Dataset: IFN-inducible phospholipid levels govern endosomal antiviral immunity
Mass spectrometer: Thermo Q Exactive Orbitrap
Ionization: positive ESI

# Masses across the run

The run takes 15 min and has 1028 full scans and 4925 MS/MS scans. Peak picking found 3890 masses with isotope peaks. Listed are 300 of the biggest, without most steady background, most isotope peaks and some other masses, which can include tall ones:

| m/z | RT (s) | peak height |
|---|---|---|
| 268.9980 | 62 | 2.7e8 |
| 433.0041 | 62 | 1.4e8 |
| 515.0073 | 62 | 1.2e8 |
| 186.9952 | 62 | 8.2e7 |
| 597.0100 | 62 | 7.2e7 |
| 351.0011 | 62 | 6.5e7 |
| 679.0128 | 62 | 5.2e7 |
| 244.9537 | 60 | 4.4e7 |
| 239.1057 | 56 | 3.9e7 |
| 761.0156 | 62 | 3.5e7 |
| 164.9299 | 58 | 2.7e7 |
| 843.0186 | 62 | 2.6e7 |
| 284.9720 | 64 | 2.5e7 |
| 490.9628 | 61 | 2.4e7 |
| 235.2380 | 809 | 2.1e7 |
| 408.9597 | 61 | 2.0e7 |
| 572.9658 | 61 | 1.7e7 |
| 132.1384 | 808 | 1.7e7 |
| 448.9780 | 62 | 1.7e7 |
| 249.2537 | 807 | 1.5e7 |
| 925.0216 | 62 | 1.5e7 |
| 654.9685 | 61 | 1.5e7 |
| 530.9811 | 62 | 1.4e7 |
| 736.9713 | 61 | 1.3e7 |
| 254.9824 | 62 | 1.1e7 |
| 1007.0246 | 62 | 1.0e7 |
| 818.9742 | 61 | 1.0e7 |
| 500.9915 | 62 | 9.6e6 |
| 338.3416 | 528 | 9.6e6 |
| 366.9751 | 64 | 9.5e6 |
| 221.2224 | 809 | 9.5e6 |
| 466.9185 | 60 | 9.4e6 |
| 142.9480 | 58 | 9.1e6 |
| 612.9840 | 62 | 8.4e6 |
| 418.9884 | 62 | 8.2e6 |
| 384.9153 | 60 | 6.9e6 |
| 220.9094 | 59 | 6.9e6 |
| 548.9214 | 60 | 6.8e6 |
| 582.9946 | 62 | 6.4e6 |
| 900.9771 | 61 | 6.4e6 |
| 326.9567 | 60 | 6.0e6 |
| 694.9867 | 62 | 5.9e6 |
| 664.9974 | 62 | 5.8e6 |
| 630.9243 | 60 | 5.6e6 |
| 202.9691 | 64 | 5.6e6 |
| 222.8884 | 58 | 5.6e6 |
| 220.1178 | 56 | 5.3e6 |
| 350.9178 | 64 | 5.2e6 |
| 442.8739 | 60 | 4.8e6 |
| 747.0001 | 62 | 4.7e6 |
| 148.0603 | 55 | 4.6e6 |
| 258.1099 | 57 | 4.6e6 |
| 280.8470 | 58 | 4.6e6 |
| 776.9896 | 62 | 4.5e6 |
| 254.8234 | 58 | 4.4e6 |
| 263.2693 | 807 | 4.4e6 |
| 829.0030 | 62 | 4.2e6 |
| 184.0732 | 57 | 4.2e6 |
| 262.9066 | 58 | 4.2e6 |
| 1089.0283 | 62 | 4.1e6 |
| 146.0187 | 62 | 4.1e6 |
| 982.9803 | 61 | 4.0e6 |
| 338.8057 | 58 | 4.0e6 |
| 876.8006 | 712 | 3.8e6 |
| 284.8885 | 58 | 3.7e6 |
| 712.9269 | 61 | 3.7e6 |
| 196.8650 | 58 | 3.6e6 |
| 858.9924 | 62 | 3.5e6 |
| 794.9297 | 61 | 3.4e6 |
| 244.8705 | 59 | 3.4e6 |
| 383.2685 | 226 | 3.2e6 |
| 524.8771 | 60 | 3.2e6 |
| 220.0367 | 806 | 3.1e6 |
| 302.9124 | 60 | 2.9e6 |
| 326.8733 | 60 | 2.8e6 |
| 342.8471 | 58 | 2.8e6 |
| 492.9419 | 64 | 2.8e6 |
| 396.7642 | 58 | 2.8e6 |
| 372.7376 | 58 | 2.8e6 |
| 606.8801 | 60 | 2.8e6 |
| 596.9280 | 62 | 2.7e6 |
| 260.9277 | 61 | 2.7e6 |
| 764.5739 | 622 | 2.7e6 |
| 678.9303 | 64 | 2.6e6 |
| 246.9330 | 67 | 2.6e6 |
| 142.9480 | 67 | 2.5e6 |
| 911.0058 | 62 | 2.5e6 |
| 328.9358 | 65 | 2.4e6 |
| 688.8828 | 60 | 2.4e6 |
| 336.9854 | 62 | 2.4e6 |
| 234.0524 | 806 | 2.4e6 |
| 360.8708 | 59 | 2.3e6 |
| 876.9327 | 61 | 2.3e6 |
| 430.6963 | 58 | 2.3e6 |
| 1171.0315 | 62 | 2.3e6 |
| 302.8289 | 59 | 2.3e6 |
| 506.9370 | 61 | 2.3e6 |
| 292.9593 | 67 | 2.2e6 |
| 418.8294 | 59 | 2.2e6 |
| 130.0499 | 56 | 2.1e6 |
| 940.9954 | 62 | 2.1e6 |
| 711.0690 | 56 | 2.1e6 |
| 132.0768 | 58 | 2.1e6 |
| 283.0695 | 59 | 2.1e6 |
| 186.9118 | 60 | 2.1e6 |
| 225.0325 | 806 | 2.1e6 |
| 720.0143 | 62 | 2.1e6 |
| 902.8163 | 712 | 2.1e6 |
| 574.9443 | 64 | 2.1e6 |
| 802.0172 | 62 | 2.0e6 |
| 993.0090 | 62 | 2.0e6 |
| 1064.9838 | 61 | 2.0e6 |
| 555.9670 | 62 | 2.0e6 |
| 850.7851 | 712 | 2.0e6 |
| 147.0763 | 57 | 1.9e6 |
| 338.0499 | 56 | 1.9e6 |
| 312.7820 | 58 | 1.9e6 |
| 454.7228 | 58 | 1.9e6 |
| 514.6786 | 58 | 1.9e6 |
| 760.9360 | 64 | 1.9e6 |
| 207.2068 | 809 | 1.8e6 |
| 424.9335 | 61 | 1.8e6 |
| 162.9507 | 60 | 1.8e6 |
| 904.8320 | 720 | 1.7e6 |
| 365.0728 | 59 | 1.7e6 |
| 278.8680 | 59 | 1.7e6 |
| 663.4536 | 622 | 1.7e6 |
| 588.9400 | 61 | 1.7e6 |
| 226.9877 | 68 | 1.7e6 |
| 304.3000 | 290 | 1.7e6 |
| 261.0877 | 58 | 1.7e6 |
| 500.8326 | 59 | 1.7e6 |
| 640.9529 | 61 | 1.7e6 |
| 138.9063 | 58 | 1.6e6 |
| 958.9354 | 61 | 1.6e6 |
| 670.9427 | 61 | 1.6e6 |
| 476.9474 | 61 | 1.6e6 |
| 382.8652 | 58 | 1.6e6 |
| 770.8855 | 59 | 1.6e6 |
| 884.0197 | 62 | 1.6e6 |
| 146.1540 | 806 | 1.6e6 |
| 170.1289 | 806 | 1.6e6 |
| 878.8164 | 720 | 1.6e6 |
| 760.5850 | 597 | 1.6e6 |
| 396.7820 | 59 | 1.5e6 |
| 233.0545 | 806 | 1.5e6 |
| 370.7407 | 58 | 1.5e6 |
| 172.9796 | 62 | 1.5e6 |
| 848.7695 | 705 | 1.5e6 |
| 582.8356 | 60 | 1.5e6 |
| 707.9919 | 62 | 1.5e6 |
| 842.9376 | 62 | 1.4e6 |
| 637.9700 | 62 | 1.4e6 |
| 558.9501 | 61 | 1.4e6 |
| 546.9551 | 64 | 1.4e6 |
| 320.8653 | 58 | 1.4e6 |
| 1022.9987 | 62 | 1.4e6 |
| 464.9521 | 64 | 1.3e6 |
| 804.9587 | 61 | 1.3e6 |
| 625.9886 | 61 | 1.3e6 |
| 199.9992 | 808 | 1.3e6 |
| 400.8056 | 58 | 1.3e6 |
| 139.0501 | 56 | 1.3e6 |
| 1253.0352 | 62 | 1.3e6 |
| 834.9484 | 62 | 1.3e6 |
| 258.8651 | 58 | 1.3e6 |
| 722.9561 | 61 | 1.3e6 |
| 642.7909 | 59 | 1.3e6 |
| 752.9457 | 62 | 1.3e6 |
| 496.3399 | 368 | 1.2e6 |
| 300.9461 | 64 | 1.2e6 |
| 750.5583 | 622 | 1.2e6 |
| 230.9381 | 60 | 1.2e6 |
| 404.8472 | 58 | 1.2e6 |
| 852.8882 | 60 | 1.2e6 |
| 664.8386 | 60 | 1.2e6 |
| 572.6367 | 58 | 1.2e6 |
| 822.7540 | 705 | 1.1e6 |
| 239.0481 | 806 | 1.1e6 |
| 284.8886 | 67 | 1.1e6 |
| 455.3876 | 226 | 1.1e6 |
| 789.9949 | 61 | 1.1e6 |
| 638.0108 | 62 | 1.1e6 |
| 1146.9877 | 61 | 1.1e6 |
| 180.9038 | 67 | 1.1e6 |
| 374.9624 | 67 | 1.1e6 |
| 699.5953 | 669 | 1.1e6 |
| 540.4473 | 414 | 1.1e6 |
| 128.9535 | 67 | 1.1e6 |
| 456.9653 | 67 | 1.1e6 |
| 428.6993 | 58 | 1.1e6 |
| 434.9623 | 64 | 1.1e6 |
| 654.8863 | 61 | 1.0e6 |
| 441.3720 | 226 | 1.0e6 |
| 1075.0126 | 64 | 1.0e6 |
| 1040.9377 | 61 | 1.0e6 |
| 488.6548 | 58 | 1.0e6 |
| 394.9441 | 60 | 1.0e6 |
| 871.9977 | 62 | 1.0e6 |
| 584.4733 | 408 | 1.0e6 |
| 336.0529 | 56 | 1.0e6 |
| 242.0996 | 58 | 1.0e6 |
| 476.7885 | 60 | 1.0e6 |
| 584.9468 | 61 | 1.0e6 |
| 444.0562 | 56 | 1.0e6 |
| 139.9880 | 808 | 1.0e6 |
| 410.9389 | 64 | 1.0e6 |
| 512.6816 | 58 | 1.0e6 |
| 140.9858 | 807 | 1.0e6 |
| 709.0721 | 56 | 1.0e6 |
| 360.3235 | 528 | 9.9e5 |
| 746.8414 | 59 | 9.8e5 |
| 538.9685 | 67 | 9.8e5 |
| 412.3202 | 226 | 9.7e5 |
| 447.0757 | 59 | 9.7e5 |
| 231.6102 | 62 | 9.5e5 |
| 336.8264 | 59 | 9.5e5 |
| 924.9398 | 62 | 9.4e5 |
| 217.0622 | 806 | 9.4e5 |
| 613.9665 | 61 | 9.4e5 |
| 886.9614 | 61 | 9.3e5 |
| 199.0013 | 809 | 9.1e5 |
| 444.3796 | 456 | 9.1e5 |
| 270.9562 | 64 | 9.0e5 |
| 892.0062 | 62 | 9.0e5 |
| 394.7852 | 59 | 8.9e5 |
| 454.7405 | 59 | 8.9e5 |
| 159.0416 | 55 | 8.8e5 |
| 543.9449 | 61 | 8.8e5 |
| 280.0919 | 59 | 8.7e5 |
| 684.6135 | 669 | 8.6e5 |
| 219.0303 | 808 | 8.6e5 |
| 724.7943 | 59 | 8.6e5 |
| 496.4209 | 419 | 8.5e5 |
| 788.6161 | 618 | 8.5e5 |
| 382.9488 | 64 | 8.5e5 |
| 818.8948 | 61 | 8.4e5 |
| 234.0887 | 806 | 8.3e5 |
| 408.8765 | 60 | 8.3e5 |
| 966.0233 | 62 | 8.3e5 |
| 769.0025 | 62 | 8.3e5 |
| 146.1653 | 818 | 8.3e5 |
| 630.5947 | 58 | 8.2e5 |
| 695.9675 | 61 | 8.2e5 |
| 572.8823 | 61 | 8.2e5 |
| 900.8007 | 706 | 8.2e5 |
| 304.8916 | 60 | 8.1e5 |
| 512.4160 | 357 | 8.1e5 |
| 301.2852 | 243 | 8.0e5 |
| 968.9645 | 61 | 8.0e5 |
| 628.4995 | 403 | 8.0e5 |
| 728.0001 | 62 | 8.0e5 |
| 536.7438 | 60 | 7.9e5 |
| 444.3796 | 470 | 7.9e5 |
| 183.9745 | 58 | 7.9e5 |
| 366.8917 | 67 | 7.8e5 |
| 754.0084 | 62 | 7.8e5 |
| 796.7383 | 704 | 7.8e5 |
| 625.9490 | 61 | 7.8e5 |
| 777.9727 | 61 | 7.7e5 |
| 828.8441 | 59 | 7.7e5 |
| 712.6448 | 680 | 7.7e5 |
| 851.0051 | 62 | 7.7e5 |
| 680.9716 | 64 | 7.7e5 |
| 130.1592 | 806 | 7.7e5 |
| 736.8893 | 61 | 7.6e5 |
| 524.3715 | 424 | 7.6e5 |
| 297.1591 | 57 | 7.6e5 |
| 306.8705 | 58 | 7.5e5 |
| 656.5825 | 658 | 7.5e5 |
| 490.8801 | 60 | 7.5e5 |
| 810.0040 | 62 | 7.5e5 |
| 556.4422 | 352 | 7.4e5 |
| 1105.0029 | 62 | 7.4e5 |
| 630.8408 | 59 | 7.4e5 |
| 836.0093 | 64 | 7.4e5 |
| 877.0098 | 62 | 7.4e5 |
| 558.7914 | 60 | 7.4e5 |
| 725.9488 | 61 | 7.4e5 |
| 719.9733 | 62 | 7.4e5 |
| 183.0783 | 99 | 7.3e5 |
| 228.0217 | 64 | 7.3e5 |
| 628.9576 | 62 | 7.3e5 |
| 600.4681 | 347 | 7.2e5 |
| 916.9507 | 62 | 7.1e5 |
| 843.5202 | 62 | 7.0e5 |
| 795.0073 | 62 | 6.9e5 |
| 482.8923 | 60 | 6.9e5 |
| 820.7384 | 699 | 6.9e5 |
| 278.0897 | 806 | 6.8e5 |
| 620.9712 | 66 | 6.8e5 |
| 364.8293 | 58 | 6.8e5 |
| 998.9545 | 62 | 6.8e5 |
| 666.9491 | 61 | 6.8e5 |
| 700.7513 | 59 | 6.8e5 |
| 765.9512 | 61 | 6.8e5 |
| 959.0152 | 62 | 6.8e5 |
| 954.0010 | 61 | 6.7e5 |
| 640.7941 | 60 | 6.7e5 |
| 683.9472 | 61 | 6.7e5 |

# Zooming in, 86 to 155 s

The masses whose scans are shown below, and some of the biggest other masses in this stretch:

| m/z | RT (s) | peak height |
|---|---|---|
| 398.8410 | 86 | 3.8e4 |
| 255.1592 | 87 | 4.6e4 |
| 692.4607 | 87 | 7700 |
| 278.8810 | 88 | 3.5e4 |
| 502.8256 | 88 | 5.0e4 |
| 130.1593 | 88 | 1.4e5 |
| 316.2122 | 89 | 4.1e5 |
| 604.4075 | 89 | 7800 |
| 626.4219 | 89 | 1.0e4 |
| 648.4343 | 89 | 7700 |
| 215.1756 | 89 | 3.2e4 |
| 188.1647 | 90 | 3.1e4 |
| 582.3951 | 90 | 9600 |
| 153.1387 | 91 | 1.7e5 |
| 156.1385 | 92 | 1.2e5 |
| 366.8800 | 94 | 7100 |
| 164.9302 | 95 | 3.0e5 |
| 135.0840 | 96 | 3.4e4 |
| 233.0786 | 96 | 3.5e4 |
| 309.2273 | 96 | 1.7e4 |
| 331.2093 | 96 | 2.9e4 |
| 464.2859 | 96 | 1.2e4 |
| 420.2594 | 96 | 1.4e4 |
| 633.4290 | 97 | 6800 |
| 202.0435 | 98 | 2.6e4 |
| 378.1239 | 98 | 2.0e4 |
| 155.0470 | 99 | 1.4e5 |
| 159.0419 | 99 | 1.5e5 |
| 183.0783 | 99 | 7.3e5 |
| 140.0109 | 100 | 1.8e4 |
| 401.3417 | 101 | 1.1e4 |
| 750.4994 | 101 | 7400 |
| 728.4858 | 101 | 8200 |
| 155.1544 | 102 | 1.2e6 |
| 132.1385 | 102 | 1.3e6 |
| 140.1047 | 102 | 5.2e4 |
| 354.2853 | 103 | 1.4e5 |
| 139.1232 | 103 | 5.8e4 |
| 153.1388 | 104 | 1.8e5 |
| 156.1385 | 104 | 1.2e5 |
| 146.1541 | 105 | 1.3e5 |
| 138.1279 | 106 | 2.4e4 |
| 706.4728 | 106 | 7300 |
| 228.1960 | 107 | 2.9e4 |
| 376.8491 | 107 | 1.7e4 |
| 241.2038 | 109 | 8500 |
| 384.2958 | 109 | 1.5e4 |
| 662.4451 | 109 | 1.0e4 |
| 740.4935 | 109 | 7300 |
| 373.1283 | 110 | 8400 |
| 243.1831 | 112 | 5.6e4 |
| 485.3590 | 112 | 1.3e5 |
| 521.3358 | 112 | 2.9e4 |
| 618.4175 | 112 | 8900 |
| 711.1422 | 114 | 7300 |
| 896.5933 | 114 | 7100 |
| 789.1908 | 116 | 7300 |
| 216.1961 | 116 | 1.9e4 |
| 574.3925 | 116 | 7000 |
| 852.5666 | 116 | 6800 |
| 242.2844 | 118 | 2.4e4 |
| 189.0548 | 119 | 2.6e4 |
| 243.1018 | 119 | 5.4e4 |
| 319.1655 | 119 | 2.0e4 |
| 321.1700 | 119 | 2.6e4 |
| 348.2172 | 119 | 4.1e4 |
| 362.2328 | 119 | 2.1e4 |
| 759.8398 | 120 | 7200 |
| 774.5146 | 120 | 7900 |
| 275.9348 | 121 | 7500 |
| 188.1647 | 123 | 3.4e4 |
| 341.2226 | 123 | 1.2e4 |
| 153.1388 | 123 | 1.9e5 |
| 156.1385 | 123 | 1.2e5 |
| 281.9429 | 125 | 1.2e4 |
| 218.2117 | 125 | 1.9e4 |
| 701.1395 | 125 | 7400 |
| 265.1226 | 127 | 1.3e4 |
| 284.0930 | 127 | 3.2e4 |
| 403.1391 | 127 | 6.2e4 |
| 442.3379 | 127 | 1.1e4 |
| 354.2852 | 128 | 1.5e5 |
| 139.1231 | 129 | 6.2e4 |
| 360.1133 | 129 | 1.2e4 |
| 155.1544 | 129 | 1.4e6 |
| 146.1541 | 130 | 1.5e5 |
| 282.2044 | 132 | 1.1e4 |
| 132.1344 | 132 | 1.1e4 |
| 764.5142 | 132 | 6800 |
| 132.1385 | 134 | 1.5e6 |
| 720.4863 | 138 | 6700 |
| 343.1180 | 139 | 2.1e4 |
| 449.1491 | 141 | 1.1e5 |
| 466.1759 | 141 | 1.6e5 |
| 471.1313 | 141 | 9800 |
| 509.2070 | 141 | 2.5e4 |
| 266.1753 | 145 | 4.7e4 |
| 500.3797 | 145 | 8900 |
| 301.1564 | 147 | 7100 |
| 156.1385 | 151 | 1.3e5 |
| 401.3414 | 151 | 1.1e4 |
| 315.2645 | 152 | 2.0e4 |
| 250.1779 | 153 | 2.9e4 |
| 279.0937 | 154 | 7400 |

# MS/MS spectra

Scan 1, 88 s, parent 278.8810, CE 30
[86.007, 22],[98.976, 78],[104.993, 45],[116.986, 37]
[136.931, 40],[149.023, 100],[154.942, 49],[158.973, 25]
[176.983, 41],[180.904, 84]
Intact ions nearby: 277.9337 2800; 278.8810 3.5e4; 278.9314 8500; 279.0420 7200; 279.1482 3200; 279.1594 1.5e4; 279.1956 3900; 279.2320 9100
Reads as inorganic or metal-containing ion. (p = 0.80) The spectrum may be mixed.

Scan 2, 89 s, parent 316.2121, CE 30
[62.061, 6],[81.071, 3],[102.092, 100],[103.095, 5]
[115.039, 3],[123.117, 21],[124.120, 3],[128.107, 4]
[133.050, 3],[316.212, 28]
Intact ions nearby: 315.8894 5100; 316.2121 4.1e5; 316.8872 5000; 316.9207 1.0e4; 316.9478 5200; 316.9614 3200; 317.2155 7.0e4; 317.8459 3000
C16H30NO5+; most likely C16H29NO5 as [M+H]+. No structure assigned. (p = 0.91). Class: Fatty Acyls.
Annotated peaks:
  316.212 = precursor
  128.107 = C7H14NO+
  123.117 = C9H15+
  102.092 = C5H12NO+
  62.061 = C2H8NO+
Chance of each structure for C16H29NO5 [M+H]+:
  COC(=O)CCC(=O)OCCN1C(C)(C)CC(O)CC1(C)C 11%
  CC1(C)CC(OC(=O)CCCC(=O)O)CC(C)(C)N1CCO (in silico) 3%
  COC(=O)CCC(=O)OC1CC(C)(C)N(CCO)C(C)(C)C1 (in silico) 3%
  none of these 83%

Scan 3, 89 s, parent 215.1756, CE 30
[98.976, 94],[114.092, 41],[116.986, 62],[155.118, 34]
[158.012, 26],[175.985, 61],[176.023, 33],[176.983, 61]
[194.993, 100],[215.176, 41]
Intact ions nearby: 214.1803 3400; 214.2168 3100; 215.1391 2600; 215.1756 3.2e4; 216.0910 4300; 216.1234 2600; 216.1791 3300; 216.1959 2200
Ion formula probably C11H23N2O2+. The call may need more than this one scan. Much of the strong signal is not assigned to this ion.

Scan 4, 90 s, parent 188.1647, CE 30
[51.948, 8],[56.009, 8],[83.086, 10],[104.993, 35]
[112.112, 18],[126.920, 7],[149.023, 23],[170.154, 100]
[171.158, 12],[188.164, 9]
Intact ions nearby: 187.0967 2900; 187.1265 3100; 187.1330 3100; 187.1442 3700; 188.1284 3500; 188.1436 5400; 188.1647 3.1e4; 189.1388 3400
Ion formula probably C10H22NO2+. This ion alone may not settle the call.

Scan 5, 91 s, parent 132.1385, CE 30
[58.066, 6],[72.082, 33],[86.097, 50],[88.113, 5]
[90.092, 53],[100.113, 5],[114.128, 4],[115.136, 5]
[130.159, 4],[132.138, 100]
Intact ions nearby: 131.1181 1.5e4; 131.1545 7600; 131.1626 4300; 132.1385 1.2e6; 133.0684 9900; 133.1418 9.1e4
Composition C7H18NO+; not identified further. (p = 1.00). Class: Organonitrogen compounds.
Annotated peaks:
  132.138 = precursor
  114.128 = C7H16N+
  100.113 = C6H14N+
  90.092 = C4H12NO+
  88.113 = C5H14N+
  86.097 = C5H12N+
  72.082 = C4H10N+
  58.066 = C3H8N+

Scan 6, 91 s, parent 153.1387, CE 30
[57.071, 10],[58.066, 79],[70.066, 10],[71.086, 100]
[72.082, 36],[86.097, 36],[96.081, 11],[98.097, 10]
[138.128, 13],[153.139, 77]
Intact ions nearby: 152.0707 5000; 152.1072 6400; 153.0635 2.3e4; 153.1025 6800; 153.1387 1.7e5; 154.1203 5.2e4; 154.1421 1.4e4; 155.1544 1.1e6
Composition C9H17N2+; not identified further. (p = 0.99).
Annotated peaks:
  153.139 = precursor
  98.097 = C6H12N+
  96.081 = C6H10N+
  86.097 = C5H12N+
  72.082 = C4H10N+
  71.086 = C5H11+
  70.066 = C4H8N+
  58.066 = C3H8N+
  57.071 = C4H9+

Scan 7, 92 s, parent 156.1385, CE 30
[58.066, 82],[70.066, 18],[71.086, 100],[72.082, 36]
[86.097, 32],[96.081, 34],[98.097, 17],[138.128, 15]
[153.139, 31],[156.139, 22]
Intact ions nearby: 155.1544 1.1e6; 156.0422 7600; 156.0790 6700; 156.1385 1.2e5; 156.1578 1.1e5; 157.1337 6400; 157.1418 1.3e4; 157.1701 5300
C9H18NO+; most likely C9H17NO as [M+H]+. No structure assigned. (p = 0.93).
Annotated peaks:
  156.139 = precursor
  138.128 = C9H16N+
  98.097 = C6H12N+
  96.081 = C6H10N+
  86.097 = C5H12N+
  72.082 = C4H10N+
  71.086 = C5H11+
  70.066 = C4H8N+
  58.066 = C3H8N+

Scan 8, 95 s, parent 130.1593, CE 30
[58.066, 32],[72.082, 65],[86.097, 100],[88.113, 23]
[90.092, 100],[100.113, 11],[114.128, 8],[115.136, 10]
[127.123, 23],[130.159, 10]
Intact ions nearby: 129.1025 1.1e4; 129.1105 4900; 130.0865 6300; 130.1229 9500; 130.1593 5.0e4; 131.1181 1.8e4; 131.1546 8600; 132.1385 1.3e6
Composition C8H20N+; not identified further. (p = 0.95). Class: Organonitrogen compounds.
Annotated peaks:
  130.159 = precursor
  114.128 = C7H16N+
  100.113 = C6H14N+
  88.113 = C5H14N+
  86.097 = C5H12N+
  72.082 = C4H10N+
  58.066 = C3H8N+
Chance of each structure for C8H20N [M]+:
  diethyl-methyl-propylazanium, CCC[N+](C)(CC)CC 6%
  Tetraethylammonium, CC[N+](CC)(CC)CC 4%
  none of these 90%

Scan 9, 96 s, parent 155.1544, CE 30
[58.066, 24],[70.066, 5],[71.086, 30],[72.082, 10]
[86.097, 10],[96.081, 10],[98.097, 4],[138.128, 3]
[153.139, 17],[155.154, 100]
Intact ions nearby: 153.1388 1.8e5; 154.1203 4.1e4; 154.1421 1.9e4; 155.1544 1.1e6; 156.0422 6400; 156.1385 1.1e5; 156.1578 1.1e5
Composition C9H19N2+; not identified further. (p = 0.98).
Annotated peaks:
  155.154 = precursor
  138.128 = C9H16N+
  98.097 = C6H12N+
  96.081 = C6H10N+
  86.097 = C5H12N+
  72.082 = C4H10N+
  71.086 = C5H11+
  70.066 = C4H8N+
  58.066 = C3H8N+

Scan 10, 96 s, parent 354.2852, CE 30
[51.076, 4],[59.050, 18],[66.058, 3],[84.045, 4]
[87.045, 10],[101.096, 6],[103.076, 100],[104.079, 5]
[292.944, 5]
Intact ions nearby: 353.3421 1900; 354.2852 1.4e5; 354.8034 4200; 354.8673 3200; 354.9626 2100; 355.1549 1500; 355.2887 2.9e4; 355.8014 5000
C17H40NO6+; most likely C17H36O6 as [M+NH4]+. No structure assigned. (p = 0.92). Class: Organooxygen compounds.
Annotated peaks:
  103.076 = C5H11O2+
  101.096 = C6H13O+
  87.045 = C4H7O2+
  59.050 = C3H7O+
Chance of each structure for C17H36O6 [M+NH4]+:
  CCCCOCCOCCOCOCCOCCOCCCC 40%
  none of these 60%

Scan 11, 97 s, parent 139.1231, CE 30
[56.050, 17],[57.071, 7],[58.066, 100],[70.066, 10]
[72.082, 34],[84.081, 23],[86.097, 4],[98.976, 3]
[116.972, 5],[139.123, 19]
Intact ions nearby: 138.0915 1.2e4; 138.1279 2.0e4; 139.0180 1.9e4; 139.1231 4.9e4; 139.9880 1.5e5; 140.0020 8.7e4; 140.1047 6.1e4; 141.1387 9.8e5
Composition C8H15N2+; not identified further. (p = 1.00).
Annotated peaks:
  139.123 = precursor
  84.081 = C5H10N+
  72.082 = C4H10N+
  70.066 = C4H8N+
  58.066 = C3H8N+
  57.071 = C4H9+
  56.050 = C3H6N+

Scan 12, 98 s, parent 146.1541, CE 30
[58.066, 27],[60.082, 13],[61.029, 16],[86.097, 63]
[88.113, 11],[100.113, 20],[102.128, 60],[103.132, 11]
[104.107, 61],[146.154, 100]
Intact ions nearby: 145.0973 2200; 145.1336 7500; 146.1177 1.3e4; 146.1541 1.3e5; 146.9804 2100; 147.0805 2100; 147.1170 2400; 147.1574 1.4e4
Composition C8H20NO+; not identified further. (p = 0.93). Class: Organonitrogen compounds.
Annotated peaks:
  146.154 = precursor
  104.107 = C5H14NO+
  102.128 = C6H16N+
  100.113 = C6H14N+
  88.113 = C5H14N+
  86.097 = C5H12N+
  60.082 = C3H10N+
  58.066 = C3H8N+

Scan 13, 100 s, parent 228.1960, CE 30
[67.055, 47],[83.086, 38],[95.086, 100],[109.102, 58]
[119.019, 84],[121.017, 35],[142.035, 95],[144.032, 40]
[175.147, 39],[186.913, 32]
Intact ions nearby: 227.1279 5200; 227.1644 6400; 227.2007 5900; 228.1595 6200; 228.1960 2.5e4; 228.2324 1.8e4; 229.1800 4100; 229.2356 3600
Composition C13H26NO2+; not identified further. The spectrum may be mixed.

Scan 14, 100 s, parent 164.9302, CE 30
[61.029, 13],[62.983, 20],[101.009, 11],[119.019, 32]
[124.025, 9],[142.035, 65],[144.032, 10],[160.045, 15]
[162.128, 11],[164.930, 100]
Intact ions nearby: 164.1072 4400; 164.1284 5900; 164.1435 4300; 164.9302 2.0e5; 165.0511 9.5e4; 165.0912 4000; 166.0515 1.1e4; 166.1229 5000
No confident match or formula.

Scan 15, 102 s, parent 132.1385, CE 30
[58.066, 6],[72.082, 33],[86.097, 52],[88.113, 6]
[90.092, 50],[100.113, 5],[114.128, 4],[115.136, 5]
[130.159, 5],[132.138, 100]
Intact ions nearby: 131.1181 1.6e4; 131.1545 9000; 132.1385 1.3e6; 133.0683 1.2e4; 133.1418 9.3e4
Composition C7H18NO+; not identified further. (p = 1.00). Class: Organonitrogen compounds.
Annotated peaks:
  132.138 = precursor
  114.128 = C7H16N+
  100.113 = C6H14N+
  90.092 = C4H12NO+
  88.113 = C5H14N+
  86.097 = C5H12N+
  72.082 = C4H10N+
  58.066 = C3H8N+

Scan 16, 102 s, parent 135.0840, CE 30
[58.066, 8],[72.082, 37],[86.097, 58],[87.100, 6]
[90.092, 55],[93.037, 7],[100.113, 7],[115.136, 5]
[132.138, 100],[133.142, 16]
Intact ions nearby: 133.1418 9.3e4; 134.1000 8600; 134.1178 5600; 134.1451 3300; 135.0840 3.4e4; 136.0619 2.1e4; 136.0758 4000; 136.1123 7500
Unknown.

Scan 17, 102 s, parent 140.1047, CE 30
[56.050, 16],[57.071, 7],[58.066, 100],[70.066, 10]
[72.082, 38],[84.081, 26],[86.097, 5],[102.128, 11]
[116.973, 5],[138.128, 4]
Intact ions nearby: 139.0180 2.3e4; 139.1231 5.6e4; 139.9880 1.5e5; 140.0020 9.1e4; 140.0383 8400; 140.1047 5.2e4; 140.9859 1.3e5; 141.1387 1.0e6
Ion formula probably C6H15NNaO+. (p = 0.79) The spectrum may be mixed.
Annotated peaks:
  86.097 = C5H12N+
  84.081 = C5H10N+
  72.082 = C4H10N+
  70.066 = C4H8N+
  58.066 = C3H8N+
  57.071 = C4H9+
  56.050 = C3H6N+
Chance of each structure for C6H15NO [M+Na]+:
  N,N-Diethylethanolamine, CCN(CC)CCO 15%
  none of these 85%

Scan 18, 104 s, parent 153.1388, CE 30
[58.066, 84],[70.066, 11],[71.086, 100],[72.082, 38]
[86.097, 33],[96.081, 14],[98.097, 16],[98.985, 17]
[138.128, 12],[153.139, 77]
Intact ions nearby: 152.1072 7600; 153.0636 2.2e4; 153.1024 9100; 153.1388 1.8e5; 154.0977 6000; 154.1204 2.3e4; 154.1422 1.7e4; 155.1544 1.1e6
Composition C9H17N2+; not identified further. (p = 0.99).
Annotated peaks:
  153.139 = precursor
  98.097 = C6H12N+
  96.081 = C6H10N+
  86.097 = C5H12N+
  72.082 = C4H10N+
  71.086 = C5H11+
  70.066 = C4H8N+
  58.066 = C3H8N+

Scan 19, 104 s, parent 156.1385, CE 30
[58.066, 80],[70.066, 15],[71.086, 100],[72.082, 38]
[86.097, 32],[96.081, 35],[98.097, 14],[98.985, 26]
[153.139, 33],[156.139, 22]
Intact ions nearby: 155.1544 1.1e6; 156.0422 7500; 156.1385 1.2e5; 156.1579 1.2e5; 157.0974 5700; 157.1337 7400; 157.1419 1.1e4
C9H18NO+; most likely C9H17NO as [M+H]+. No structure assigned. (p = 0.92).
Annotated peaks:
  156.139 = precursor
  98.097 = C6H12N+
  96.081 = C6H10N+
  86.097 = C5H12N+
  72.082 = C4H10N+
  71.086 = C5H11+
  70.066 = C4H8N+
  58.066 = C3H8N+

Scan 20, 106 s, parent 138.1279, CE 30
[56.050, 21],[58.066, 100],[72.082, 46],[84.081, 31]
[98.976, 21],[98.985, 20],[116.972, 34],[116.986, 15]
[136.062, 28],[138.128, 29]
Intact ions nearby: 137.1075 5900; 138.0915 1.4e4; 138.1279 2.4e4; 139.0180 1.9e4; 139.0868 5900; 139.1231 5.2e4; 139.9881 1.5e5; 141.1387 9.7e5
Composition C9H16N+; not identified further. (p = 0.90).
Annotated peaks:
  138.128 = precursor
  84.081 = C5H10N+
  72.082 = C4H10N+
  58.066 = C3H8N+
  56.050 = C3H6N+

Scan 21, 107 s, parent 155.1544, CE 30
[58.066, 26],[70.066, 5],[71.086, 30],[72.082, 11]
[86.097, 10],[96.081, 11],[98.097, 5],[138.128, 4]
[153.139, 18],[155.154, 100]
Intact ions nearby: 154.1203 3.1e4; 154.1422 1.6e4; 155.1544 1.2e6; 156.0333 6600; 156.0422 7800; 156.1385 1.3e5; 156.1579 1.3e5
Composition C9H19N2+; not identified further. (p = 0.98).
Annotated peaks:
  155.154 = precursor
  138.128 = C9H16N+
  98.097 = C6H12N+
  96.081 = C6H10N+
  86.097 = C5H12N+
  72.082 = C4H10N+
  71.086 = C5H11+
  70.066 = C4H8N+
  58.066 = C3H8N+

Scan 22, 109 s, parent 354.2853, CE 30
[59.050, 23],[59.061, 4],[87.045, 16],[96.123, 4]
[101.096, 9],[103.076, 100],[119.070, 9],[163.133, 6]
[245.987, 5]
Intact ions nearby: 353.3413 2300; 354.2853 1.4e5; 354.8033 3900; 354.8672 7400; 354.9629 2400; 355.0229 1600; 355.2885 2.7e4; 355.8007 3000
C17H40NO6+; most likely C17H36O6 as [M+NH4]+. No structure assigned. (p = 0.93). Class: Organooxygen compounds.
Annotated peaks:
  163.133 = C8H19O3+
  119.070 = C5H11O3+
  103.076 = C5H11O2+
  101.096 = C6H13O+
  87.045 = C4H7O2+
  59.050 = C3H7O+
Chance of each structure for C17H36O6 [M+NH4]+:
  CCCCOCCOCCOCOCCOCCOCCCC 41%
  none of these 59%

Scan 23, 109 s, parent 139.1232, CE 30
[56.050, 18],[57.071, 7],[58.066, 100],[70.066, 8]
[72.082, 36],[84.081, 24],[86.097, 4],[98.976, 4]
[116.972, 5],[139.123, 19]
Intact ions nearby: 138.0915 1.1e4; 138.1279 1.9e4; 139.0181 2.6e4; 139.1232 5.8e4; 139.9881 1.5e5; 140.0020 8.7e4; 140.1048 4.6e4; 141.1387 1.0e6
Composition C8H15N2+; not identified further. (p = 1.00).
Annotated peaks:
  139.123 = precursor
  86.097 = C5H12N+
  84.081 = C5H10N+
  72.082 = C4H10N+
  70.066 = C4H8N+
  58.066 = C3H8N+
  57.071 = C4H9+
  56.050 = C3H6N+

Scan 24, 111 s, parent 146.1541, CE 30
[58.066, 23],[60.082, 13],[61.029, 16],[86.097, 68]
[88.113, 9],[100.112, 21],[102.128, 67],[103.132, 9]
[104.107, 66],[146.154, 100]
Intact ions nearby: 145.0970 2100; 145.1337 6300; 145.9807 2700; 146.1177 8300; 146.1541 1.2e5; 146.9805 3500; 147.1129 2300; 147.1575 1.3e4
Composition C8H20NO+; not identified further. (p = 0.93). Class: Organonitrogen compounds.
Annotated peaks:
  146.154 = precursor
  104.107 = C5H14NO+
  102.128 = C6H16N+
  100.112 = C6H14N+
  88.113 = C5H14N+
  86.097 = C5H12N+
  60.082 = C3H10N+
  58.066 = C3H8N+

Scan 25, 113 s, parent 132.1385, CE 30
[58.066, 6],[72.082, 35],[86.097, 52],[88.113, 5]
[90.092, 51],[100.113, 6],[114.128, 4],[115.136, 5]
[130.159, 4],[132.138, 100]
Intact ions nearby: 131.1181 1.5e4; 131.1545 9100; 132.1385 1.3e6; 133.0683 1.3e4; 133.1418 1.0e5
Composition C7H18NO+; not identified further. (p = 1.00). Class: Organonitrogen compounds.
Annotated peaks:
  132.138 = precursor
  114.128 = C7H16N+
  100.113 = C6H14N+
  90.092 = C4H12NO+
  88.113 = C5H14N+
  86.097 = C5H12N+
  72.082 = C4H10N+
  58.066 = C3H8N+

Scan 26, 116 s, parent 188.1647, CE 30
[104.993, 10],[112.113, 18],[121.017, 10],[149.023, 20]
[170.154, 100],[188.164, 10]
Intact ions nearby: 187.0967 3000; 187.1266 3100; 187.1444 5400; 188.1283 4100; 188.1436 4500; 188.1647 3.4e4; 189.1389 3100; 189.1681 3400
Composition C10H22NO2+; not identified further. (p = 0.99).
Annotated peaks:
  188.164 = precursor
  170.154 = C10H20NO+
  112.113 = C7H14N+

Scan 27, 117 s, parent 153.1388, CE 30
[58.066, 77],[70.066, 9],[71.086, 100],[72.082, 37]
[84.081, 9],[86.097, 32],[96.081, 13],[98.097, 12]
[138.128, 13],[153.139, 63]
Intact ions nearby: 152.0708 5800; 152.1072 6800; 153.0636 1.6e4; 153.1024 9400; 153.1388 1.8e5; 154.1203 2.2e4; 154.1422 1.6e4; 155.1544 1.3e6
Composition C9H17N2+; not identified further. (p = 0.99).
Annotated peaks:
  153.139 = precursor
  98.097 = C6H12N+
  96.081 = C6H10N+
  86.097 = C5H12N+
  84.081 = C5H10N+
  72.082 = C4H10N+
  71.086 = C5H11+
  70.066 = C4H8N+
  58.066 = C3H8N+

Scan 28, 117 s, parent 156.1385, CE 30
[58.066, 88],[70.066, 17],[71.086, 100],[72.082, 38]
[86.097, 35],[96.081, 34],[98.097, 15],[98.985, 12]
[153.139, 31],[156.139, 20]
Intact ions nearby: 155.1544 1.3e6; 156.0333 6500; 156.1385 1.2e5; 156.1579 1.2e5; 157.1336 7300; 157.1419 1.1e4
C9H18NO+; most likely C9H17NO as [M+H]+. No structure assigned. (p = 0.92).
Annotated peaks:
  156.139 = precursor
  98.097 = C6H12N+
  96.081 = C6H10N+
  86.097 = C5H12N+
  72.082 = C4H10N+
  71.086 = C5H11+
  70.066 = C4H8N+
  58.066 = C3H8N+

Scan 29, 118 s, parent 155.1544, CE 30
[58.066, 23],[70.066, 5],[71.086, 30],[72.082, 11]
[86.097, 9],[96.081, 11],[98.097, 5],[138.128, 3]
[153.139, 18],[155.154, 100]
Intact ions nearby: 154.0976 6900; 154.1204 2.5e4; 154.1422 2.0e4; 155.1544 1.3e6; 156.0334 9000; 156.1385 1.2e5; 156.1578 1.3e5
Composition C9H19N2+; not identified further. (p = 0.98).
Annotated peaks:
  155.154 = precursor
  138.128 = C9H16N+
  98.097 = C6H12N+
  96.081 = C6H10N+
  86.097 = C5H12N+
  72.082 = C4H10N+
  71.086 = C5H11+
  70.066 = C4H8N+
  58.066 = C3H8N+

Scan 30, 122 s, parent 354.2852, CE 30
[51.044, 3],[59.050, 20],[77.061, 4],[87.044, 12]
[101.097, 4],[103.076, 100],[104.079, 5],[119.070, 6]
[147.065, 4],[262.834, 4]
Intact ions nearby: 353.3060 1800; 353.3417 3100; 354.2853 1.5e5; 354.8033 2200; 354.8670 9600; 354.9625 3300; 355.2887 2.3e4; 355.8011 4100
C17H40NO6+; most likely C17H36O6 as [M+NH4]+. No structure assigned. (p = 0.93). Class: Organooxygen compounds.
Annotated peaks:
  147.065 = C6H11O4+
  119.070 = C5H11O3+
  103.076 = C5H11O2+
  87.044 = C4H7O2+
  77.061 = C3H9O2+
  59.050 = C3H7O+
Chance of each structure for C17H36O6 [M+NH4]+:
  CCCCOCCOCCOCOCCOCCOCCCC 40%
  none of these 60%

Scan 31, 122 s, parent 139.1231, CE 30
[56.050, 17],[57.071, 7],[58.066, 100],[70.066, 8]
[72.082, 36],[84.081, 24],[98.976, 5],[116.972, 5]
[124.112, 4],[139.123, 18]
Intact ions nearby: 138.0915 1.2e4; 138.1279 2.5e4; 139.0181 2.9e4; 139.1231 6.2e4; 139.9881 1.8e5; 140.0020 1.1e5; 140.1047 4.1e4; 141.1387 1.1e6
Composition C8H15N2+; not identified further. (p = 1.00).
Annotated peaks:
  139.123 = precursor
  84.081 = C5H10N+
  72.082 = C4H10N+
  70.066 = C4H8N+
  58.066 = C3H8N+
  57.071 = C4H9+
  56.050 = C3H6N+

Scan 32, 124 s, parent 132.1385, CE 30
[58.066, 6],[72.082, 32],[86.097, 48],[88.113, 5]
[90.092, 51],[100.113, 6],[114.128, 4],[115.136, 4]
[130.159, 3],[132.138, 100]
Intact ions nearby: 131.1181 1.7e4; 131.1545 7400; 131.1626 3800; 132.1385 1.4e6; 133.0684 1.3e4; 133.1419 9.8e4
Composition C7H18NO+; not identified further. (p = 1.00). Class: Organonitrogen compounds.
Annotated peaks:
  132.138 = precursor
  114.128 = C7H16N+
  100.113 = C6H14N+
  90.092 = C4H12NO+
  88.113 = C5H14N+
  86.097 = C5H12N+
  72.082 = C4H10N+
  58.066 = C3H8N+

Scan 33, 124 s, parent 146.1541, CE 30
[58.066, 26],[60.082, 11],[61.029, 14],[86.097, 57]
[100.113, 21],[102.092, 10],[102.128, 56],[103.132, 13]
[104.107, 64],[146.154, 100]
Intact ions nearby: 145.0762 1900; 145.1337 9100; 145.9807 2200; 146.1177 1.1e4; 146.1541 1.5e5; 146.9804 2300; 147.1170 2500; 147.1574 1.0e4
Composition C8H20NO+; not identified further. (p = 0.93). Class: Organonitrogen compounds.
Annotated peaks:
  146.154 = precursor
  104.107 = C5H14NO+
  102.128 = C6H16N+
  102.092 = C5H12NO+
  100.113 = C6H14N+
  86.097 = C5H12N+
  60.082 = C3H10N+
  58.066 = C3H8N+

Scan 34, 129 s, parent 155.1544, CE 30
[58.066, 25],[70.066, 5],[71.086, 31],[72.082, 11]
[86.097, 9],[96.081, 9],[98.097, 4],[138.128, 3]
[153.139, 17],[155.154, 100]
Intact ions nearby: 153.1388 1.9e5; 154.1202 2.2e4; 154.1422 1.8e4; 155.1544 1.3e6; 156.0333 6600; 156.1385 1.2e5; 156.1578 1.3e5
Composition C9H19N2+; not identified further. (p = 0.98).
Annotated peaks:
  155.154 = precursor
  138.128 = C9H16N+
  98.097 = C6H12N+
  96.081 = C6H10N+
  86.097 = C5H12N+
  72.082 = C4H10N+
  71.086 = C5H11+
  70.066 = C4H8N+
  58.066 = C3H8N+

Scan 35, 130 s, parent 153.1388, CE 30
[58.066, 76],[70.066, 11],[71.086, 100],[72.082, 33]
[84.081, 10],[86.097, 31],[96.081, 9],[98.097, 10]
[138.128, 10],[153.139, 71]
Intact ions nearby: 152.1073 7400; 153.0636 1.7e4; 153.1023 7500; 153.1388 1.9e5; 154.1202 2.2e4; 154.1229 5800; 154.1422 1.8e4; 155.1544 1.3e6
Composition C9H17N2+; not identified further. (p = 0.99).
Annotated peaks:
  153.139 = precursor
  98.097 = C6H12N+
  96.081 = C6H10N+
  86.097 = C5H12N+
  84.081 = C5H10N+
  72.082 = C4H10N+
  71.086 = C5H11+
  70.066 = C4H8N+
  58.066 = C3H8N+

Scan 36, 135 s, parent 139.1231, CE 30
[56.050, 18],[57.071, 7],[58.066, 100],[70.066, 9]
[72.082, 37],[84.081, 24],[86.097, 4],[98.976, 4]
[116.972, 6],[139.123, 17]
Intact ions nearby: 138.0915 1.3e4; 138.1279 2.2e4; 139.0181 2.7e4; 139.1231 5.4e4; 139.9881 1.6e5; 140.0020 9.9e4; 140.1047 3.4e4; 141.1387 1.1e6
Composition C8H15N2+; not identified further. (p = 1.00).
Annotated peaks:
  139.123 = precursor
  86.097 = C5H12N+
  84.081 = C5H10N+
  72.082 = C4H10N+
  70.066 = C4H8N+
  58.066 = C3H8N+
  57.071 = C4H9+
  56.050 = C3H6N+

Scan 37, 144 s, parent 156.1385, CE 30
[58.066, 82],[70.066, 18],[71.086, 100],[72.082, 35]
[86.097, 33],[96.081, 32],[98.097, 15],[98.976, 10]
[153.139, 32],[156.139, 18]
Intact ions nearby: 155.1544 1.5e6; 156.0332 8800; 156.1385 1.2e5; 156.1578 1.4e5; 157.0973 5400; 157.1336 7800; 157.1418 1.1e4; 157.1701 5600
C9H18NO+; most likely C9H17NO as [M+H]+. No structure assigned. (p = 0.92).
Annotated peaks:
  156.139 = precursor
  98.097 = C6H12N+
  96.081 = C6H10N+
  86.097 = C5H12N+
  72.082 = C4H10N+
  71.086 = C5H11+
  70.066 = C4H8N+
  58.066 = C3H8N+

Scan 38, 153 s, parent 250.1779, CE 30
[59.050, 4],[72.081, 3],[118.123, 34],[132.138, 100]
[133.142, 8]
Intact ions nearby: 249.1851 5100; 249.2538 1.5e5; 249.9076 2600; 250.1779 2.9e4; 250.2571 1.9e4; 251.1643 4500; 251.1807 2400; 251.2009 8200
Composition C13H25NNaO2+; not identified further. This ion alone may not settle the call. (p = 0.98).
Annotated peaks:
  132.138 = C7H18NO+
  118.123 = C6H16NO+
  59.050 = C3H7O+

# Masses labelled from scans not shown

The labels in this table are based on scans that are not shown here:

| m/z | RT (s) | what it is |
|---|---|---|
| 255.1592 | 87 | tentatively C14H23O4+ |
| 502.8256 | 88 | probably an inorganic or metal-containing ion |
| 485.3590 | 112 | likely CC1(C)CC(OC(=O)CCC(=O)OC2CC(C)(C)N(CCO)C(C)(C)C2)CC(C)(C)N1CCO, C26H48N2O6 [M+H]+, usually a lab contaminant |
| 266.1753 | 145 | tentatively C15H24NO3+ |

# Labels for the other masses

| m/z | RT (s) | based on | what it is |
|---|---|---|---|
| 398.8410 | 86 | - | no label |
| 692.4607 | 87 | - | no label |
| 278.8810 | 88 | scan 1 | probably an inorganic or metal-containing ion |
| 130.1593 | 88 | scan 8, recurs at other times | C8H20N+ (perhaps background, or a peak's tail) |
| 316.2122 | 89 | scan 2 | probably C16H29NO5 [M+H]+ |
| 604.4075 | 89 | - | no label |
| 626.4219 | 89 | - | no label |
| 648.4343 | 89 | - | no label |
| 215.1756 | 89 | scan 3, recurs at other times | tentatively C11H23N2O2+ (the spectrum may be mixed) (perhaps background, or a peak's tail) |
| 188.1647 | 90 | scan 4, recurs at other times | tentatively C10H22NO2+ (perhaps background, or a peak's tail) |
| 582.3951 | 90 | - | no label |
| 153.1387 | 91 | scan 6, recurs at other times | C9H17N2+ (perhaps background, or a peak's tail) |
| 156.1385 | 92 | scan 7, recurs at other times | probably C9H17NO [M+H]+ (perhaps background, or a peak's tail) |
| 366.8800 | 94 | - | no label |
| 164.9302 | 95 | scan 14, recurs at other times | no label (perhaps background, or a peak's tail) |
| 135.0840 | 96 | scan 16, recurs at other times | no label (perhaps background, or a peak's tail) |
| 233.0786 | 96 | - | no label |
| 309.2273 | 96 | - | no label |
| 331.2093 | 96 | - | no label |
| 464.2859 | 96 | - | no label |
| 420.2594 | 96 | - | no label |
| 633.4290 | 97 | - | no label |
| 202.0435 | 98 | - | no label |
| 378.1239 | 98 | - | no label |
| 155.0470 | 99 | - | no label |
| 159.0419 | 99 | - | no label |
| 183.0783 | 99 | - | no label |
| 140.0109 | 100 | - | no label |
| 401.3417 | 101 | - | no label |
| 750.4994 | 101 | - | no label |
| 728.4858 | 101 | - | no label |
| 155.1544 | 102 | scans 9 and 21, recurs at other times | C9H19N2+ (perhaps background, or a peak's tail) |
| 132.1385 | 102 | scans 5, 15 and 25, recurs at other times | C7H18NO+ (perhaps background, or a peak's tail) |
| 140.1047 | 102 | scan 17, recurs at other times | tentatively C6H15NNaO+ (the spectrum may be mixed) (perhaps background, or a peak's tail) |
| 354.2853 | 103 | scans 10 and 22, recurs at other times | probably C17H36O6 [M+NH4]+ (perhaps background, or a peak's tail) |
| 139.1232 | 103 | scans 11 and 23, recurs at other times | C8H15N2+ (perhaps background, or a peak's tail) |
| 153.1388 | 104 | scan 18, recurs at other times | C9H17N2+ (perhaps background, or a peak's tail) |
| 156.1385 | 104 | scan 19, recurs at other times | probably C9H17NO [M+H]+ (perhaps background, or a peak's tail) |
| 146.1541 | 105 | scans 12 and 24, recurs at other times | C8H20NO+ (perhaps background, or a peak's tail) |
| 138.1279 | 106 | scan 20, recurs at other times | C9H16N+ (perhaps background, or a peak's tail) |
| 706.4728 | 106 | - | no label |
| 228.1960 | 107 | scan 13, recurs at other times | probably C13H26NO2+ (the spectrum may be mixed) (perhaps background, or a peak's tail) |
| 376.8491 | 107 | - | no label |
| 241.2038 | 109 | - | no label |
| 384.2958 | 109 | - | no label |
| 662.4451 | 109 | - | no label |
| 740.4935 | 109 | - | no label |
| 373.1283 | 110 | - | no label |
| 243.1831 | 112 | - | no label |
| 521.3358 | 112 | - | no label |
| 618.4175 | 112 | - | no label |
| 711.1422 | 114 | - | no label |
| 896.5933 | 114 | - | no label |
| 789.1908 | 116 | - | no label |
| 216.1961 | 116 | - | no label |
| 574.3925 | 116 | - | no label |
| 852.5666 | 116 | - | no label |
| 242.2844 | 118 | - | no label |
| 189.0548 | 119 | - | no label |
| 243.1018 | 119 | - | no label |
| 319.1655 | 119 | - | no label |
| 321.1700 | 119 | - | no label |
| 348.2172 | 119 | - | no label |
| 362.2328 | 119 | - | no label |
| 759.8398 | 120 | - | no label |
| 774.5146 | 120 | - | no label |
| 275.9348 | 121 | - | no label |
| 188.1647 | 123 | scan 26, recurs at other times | C10H22NO2+ (perhaps background, or a peak's tail) |
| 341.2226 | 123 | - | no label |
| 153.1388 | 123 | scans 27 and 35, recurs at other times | C9H17N2+ (perhaps background, or a peak's tail) |
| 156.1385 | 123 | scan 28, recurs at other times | probably C9H17NO [M+H]+ (perhaps background, or a peak's tail) |
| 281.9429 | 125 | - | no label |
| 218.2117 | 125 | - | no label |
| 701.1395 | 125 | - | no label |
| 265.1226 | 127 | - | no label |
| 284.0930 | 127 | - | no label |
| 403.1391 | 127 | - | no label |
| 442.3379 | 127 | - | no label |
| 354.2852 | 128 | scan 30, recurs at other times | probably C17H36O6 [M+NH4]+ (perhaps background, or a peak's tail) |
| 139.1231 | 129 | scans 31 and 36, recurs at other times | C8H15N2+ (perhaps background, or a peak's tail) |
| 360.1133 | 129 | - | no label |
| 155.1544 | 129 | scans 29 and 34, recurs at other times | C9H19N2+ (perhaps background, or a peak's tail) |
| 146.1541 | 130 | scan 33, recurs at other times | C8H20NO+ (perhaps background, or a peak's tail) |
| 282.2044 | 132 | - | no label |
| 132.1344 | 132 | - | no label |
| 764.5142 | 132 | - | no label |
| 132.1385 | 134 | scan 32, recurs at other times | C7H18NO+ (perhaps background, or a peak's tail) |
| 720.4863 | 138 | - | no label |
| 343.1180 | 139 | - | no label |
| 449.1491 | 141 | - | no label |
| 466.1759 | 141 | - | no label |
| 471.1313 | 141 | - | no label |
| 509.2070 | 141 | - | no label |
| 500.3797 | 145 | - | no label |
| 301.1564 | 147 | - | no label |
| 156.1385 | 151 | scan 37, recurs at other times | probably C9H17NO [M+H]+ (perhaps background, or a peak's tail) |
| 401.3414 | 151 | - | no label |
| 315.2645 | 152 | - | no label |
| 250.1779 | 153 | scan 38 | probably C13H25NNaO2+ |
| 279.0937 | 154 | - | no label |